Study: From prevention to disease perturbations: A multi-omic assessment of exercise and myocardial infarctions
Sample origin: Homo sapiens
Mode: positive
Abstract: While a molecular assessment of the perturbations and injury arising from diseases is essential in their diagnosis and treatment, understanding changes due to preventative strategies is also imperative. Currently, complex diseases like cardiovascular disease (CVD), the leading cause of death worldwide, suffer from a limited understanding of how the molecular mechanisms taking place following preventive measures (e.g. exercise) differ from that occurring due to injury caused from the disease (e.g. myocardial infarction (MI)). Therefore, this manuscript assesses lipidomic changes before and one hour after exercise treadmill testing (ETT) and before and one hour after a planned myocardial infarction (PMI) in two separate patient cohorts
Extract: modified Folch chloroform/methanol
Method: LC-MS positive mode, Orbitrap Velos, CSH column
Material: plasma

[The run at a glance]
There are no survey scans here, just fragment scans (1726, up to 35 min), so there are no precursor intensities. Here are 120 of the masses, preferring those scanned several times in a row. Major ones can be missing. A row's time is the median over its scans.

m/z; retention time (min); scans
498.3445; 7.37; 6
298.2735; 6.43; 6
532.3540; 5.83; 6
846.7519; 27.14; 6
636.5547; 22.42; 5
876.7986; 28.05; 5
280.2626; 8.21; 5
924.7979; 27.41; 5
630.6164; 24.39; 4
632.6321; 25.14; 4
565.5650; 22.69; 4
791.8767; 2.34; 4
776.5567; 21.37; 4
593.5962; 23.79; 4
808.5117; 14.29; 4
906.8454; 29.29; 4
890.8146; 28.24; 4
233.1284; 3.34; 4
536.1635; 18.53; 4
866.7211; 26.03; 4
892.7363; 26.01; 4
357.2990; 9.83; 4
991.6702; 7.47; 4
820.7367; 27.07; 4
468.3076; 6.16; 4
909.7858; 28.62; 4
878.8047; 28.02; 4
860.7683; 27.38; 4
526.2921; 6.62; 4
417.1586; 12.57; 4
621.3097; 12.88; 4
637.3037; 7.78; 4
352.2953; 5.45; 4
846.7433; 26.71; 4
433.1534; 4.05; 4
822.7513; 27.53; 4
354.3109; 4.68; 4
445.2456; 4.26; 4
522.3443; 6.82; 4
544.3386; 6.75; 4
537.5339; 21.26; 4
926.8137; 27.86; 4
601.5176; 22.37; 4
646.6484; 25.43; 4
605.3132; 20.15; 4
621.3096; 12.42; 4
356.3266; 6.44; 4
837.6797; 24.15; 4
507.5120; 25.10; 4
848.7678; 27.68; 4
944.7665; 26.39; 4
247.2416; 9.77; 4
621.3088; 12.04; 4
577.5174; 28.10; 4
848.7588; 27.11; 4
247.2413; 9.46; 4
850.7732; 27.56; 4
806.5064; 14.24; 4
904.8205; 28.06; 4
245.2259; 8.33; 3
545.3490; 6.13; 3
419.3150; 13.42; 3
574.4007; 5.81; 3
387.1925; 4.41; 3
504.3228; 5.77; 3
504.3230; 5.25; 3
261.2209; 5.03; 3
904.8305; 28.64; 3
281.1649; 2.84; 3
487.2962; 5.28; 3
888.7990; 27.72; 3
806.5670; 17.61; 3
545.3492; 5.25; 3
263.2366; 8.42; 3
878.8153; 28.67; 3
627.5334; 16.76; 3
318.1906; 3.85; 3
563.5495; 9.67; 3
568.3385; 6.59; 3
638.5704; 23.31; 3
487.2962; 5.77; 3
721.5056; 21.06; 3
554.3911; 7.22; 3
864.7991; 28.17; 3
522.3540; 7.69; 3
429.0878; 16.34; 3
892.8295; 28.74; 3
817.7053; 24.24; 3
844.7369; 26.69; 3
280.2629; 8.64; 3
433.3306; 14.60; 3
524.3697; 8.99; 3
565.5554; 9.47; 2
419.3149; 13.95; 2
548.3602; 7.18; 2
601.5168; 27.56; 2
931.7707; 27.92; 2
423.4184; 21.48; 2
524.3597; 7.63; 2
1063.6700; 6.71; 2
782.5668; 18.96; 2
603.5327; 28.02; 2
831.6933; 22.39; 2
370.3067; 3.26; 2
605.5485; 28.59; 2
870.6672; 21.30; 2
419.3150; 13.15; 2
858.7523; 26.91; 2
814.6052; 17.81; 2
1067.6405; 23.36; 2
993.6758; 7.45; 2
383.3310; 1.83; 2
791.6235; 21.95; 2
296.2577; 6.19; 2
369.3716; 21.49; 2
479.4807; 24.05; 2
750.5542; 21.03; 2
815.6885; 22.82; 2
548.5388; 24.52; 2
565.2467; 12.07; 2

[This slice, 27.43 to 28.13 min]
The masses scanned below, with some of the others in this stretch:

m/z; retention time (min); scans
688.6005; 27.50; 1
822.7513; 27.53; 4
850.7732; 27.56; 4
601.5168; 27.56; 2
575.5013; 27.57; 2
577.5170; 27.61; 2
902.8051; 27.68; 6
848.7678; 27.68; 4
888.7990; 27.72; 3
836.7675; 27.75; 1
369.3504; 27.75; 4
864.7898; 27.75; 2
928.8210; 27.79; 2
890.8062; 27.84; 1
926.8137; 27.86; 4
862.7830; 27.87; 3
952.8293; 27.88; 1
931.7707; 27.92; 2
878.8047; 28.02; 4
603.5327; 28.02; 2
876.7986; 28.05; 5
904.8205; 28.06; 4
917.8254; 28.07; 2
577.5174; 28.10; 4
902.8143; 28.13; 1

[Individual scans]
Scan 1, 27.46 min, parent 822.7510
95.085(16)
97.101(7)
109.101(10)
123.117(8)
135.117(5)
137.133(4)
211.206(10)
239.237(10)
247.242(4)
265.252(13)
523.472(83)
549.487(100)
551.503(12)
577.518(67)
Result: [M+NH4]+ of TG 48:1, C51H96O6 (rule-based lipid annotation). Only the total of carbons and double bonds is known.
Peak formulas, by exact mass: 95.085 C7H11+; 97.101 C7H13+; 109.101 C8H13+; 123.117 C9H15+; 135.117 C10H15+; 137.133 C10H17+; 211.206 C14H27O+; 239.237 C16H31O+; 265.252 C18H33O+; 523.472 C33H63O4+; 549.487 C35H65O4+; 551.503 C35H67O4+; 577.518 C37H69O4+

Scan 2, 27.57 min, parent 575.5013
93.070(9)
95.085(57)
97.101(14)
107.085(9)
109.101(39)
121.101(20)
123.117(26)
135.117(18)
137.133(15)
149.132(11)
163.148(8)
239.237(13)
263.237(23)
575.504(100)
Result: Ion formula C37H67O4+; adduct and structure open. Likely class: Glycerolipids.
Peak formulas, by exact mass: 93.070 C7H9+; 95.085 C7H11+; 97.101 C7H13+; 107.085 C8H11+; 109.101 C8H13+; 121.101 C9H13+; 123.117 C9H15+; 135.117 C10H15+; 137.133 C10H17+; 149.132 C11H17+; 163.148 C12H19+; 239.237 C16H31O+; 263.237 C18H31O+; 575.504 precursor

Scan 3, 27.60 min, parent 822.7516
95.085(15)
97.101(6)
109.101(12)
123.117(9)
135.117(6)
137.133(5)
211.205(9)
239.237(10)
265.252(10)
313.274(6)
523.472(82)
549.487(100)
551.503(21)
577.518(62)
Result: triacylglycerol; TG 48:1; C51H96O6; [M+NH4]+.
Peak formulas, by exact mass: 95.085 C7H11+; 97.101 C7H13+; 109.101 C8H13+; 123.117 C9H15+; 135.117 C10H15+; 137.133 C10H17+; 211.205 C14H27O+; 239.237 C16H31O+; 265.252 C18H33O+; 313.274 C19H37O3+; 523.472 C33H63O4+; 549.487 C35H65O4+; 551.503 C35H67O4+; 577.518 C37H69O4+

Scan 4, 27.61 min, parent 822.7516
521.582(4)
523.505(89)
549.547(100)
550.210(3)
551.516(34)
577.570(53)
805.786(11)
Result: Tentative composition C51H100NO6+.

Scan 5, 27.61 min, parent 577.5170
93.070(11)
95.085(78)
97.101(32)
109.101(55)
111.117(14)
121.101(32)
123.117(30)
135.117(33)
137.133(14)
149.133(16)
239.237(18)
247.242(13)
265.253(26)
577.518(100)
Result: Ion formula C37H69O4+; adduct and structure open. Likely class: Glycerolipids.
Peak formulas, by exact mass: 93.070 C7H9+; 95.085 C7H11+; 97.101 C7H13+; 109.101 C8H13+; 111.117 C8H15+; 121.101 C9H13+; 123.117 C9H15+; 135.117 C10H15+; 137.133 C10H17+; 149.133 C11H17+; 239.237 C16H31O+; 247.242 C18H31+; 265.253 C18H33O+; 577.518 precursor

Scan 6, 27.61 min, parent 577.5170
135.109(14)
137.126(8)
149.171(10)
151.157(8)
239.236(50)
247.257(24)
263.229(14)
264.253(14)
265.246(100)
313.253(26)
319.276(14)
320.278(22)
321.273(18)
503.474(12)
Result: Tentative composition C37H69O4+.

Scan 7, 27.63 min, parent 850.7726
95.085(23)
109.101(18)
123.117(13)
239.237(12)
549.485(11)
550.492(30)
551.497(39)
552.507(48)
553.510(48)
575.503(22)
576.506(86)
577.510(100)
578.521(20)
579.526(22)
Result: Ion formula C53H102NO6+; adduct and structure open. What was isolated is the M+2 isotope of that ion.

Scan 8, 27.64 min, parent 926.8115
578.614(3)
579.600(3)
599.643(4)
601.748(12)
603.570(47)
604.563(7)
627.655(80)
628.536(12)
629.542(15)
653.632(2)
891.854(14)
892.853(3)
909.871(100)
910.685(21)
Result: Tentative composition C59H108NO6+. This scan alone may not settle the call.

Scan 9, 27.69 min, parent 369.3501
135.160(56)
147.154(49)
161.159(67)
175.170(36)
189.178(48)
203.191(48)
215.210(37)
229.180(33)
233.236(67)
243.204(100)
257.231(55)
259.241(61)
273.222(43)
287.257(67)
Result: Ion formula C27H45+; adduct and structure open. This scan alone may not settle the call. Some main peaks are unassigned, so the spectrum may be mixed.

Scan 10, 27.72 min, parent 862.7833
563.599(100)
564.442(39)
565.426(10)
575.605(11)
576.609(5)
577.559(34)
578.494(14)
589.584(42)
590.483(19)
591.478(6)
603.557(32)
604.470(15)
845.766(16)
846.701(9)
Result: Tentative composition C54H104NO6+.

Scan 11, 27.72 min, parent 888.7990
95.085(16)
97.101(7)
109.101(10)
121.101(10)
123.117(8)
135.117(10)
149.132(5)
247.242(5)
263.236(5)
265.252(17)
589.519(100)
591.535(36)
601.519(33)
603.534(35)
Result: triacylglycerol; TG 53:3; C56H102O6; [M+NH4]+.
Peak formulas, by exact mass: 95.085 C7H11+; 97.101 C7H13+; 109.101 C8H13+; 121.101 C9H13+; 123.117 C9H15+; 135.117 C10H15+; 149.132 C11H17+; 247.242 C18H31+; 263.236 C18H31O+; 265.252 C18H33O+; 589.519 C38H69O4+; 591.535 C38H71O4+; 601.519 C39H69O4+; 603.534 C39H71O4+

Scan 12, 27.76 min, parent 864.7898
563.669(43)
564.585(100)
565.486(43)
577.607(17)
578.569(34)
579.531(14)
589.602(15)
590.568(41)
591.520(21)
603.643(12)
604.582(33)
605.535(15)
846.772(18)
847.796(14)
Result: Ion formula C54H104NO6+; adduct and structure open. What was isolated is the M+2 isotope of that ion.

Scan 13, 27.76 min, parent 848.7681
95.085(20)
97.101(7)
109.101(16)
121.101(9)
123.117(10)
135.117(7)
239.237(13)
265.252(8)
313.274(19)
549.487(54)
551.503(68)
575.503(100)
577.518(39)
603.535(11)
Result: Lipid: TG 50:2 (C53H98O6, [M+NH4]+).
Peak formulas, by exact mass: 95.085 C7H11+; 97.101 C7H13+; 109.101 C8H13+; 121.101 C9H13+; 123.117 C9H15+; 135.117 C10H15+; 239.237 C16H31O+; 265.252 C18H33O+; 313.274 C19H37O3+; 549.487 C35H65O4+; 551.503 C35H67O4+; 575.503 C37H67O4+; 577.518 C37H69O4+; 603.535 C39H71O4+

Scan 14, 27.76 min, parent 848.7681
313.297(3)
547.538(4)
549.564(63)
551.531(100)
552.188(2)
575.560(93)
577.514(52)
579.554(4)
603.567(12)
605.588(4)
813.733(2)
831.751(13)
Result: Tentative composition C53H102NO6+. This scan alone may not settle the call.

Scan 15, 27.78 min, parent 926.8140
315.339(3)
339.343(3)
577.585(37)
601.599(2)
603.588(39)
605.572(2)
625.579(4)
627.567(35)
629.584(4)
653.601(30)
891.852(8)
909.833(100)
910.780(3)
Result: Tentative composition C59H108NO6+. Some main peaks are unassigned, so the spectrum may be mixed.

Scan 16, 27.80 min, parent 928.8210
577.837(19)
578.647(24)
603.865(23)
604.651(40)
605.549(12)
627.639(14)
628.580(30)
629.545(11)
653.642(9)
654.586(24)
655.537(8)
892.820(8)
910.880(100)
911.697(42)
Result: Ion formula C59H108NO6+; adduct and structure open. What was isolated is the M+2 isotope of that ion.

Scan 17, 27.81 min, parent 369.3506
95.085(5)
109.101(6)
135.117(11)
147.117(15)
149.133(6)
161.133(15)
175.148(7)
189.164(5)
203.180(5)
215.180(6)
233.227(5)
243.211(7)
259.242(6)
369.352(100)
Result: Ion formula C27H45+; adduct and structure open. Likely class: Steroids and steroid derivatives.
Peak formulas, by exact mass: 95.085 C7H11+; 109.101 C8H13+; 135.117 C10H15+; 147.117 C11H15+; 149.133 C11H17+; 161.133 C12H17+; 175.148 C13H19+ (loss of C14H26); 189.164 C14H21+ (loss of C13H24); 203.180 C15H23+ (loss of C12H22); 215.180 C16H23+ (loss of C11H22); 233.227 C17H29+ (loss of C10H16); 243.211 C18H27+ (loss of C9H18); 259.242 C19H31+ (loss of C8H14); 369.352 precursor

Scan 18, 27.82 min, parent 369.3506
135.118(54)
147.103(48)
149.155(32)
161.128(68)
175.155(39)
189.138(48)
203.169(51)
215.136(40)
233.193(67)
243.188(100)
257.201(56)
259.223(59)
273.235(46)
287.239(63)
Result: Tentative composition C27H45+. This scan alone may not settle the call. Some main peaks are unassigned, so the spectrum may be mixed.

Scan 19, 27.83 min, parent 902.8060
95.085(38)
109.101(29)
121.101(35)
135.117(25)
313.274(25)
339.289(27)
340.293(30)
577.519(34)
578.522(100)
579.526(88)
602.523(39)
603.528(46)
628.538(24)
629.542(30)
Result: Ion formula C57H106NO6+; adduct and structure open. What was isolated is the M+2 isotope of that ion.

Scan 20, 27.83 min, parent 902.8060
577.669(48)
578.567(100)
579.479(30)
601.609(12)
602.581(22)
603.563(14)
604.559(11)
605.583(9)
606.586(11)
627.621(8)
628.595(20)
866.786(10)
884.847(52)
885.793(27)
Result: Tentative composition C57H106NO6+. What was isolated is the M+2 isotope of that ion.

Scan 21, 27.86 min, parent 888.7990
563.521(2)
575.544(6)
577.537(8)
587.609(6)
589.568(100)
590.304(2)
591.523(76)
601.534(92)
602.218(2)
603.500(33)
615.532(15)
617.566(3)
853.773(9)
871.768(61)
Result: Ion formula C56H106NO6+; adduct and structure open. This scan alone may not settle the call.

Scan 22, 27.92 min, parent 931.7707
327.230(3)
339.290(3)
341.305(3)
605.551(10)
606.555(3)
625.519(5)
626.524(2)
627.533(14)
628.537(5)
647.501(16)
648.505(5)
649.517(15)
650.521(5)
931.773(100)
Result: Likely formula C59H104O6 ([M+Na]+, ion C59H104NaO6+). Likely class: Glycerolipids.
Peak formulas, by exact mass: 327.230 C20H32NaO2+; 339.290 C21H39O3+; 341.305 C21H41O3+; 605.551 C39H73O4+; 647.501 C41H68NaO4+; 931.773 precursor

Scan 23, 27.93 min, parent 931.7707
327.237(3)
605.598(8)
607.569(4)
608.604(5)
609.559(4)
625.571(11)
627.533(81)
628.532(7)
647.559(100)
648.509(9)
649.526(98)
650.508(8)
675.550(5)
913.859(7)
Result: Likely formula C59H104O6 ([M+Na]+, ion C59H104NaO6+). Likely class: Glycerolipids. This scan alone may not settle the call.
Peak formulas, by exact mass: 675.550 C40H76NaO6+

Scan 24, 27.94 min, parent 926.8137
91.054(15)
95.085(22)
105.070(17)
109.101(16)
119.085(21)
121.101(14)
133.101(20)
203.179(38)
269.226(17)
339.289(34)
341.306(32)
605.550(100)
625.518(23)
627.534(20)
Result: Comes out with scan 22, and the two masses fit one molecule, C59H104O6, as [M+Na]+ there and [M+NH4]+ here. [M+NH4]+ of TG 56:5, C59H104O6 (rule-based lipid annotation). Only the total of carbons and double bonds is known.
Peak formulas, by exact mass: 91.054 C7H7+; 95.085 C7H11+; 105.070 C8H9+; 109.101 C8H13+; 119.085 C9H11+; 121.101 C9H13+; 133.101 C10H13+; 203.179 C15H23+; 269.226 C20H29+; 339.289 C21H39O3+; 341.306 C21H41O3+; 605.550 C39H73O4+; 625.518 C41H69O4+; 627.534 C41H71O4+

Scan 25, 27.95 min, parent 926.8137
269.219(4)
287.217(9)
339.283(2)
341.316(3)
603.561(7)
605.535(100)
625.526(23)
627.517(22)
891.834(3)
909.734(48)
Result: Comes out with scan 22, and together they fit one molecule, C59H104O6, as [M+Na]+ there and [M+NH4]+ here. That would make the ion C59H108NO6+.
Peak formulas, by exact mass: 605.535 C38H71NO4+•

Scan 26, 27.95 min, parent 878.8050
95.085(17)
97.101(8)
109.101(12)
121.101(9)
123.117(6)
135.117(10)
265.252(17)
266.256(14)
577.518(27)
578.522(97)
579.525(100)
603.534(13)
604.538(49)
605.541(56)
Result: Ion formula C55H106NO6+; adduct and structure open. What was isolated is the M+2 isotope of that ion.

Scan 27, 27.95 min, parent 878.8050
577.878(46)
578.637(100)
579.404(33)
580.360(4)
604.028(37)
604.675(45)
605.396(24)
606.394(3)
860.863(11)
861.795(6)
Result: Tentative composition C55H106NO6+. What was isolated is the M+2 isotope of that ion.

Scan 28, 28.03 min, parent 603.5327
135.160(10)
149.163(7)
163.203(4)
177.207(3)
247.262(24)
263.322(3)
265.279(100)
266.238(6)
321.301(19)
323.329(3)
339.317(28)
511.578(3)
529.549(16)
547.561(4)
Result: Tentative composition C39H71O4+. Some main peaks are unassigned, so the spectrum may be mixed.

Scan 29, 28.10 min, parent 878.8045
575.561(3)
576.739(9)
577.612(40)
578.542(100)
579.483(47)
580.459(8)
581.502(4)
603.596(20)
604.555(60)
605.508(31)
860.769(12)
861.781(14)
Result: Tentative composition C55H106NO6+. What was isolated is the M+2 isotope of that ion.

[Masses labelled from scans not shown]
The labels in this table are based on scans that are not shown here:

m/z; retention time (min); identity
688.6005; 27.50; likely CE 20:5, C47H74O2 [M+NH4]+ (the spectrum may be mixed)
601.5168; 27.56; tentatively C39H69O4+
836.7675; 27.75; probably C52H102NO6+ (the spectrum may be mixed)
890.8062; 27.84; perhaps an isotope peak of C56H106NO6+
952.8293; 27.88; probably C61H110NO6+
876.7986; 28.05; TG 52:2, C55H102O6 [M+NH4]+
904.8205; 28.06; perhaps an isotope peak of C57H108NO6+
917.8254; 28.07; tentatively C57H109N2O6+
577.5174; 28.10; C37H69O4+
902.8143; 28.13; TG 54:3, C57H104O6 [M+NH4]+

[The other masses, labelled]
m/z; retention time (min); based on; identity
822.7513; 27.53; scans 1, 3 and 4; TG 48:1, C51H96O6 [M+NH4]+
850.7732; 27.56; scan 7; perhaps an isotope peak of C53H102NO6+
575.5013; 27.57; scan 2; C37H67O4+
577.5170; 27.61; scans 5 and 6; C37H69O4+
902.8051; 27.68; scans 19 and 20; perhaps an isotope peak of C57H106NO6+
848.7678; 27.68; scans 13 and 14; TG 50:2, C53H98O6 [M+NH4]+
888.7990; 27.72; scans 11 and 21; TG 53:3, C56H102O6 [M+NH4]+
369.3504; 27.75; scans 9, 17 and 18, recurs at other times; probably C27H45+ (the spectrum may be mixed) (perhaps background, or a peak's tail)
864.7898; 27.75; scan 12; perhaps an isotope peak of C54H104NO6+
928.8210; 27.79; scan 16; perhaps an isotope peak of C59H108NO6+
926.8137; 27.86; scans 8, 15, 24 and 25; TG 56:5, C59H104O6 [M+NH4]+
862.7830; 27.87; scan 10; tentatively C54H104NO6+
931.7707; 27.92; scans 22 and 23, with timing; probably [M+Na]+ of the molecule that gives 926.8137 (TG 56:5)
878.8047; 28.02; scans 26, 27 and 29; perhaps an isotope peak of C55H106NO6+
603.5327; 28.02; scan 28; tentatively C39H71O4+ (the spectrum may be mixed)

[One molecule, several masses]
- At 27.86 min, 2 masses probably come from one molecule, TG 56:5 (C59H104O6): 926.8137 [M+NH4]+ and 931.7707 [M+Na]+.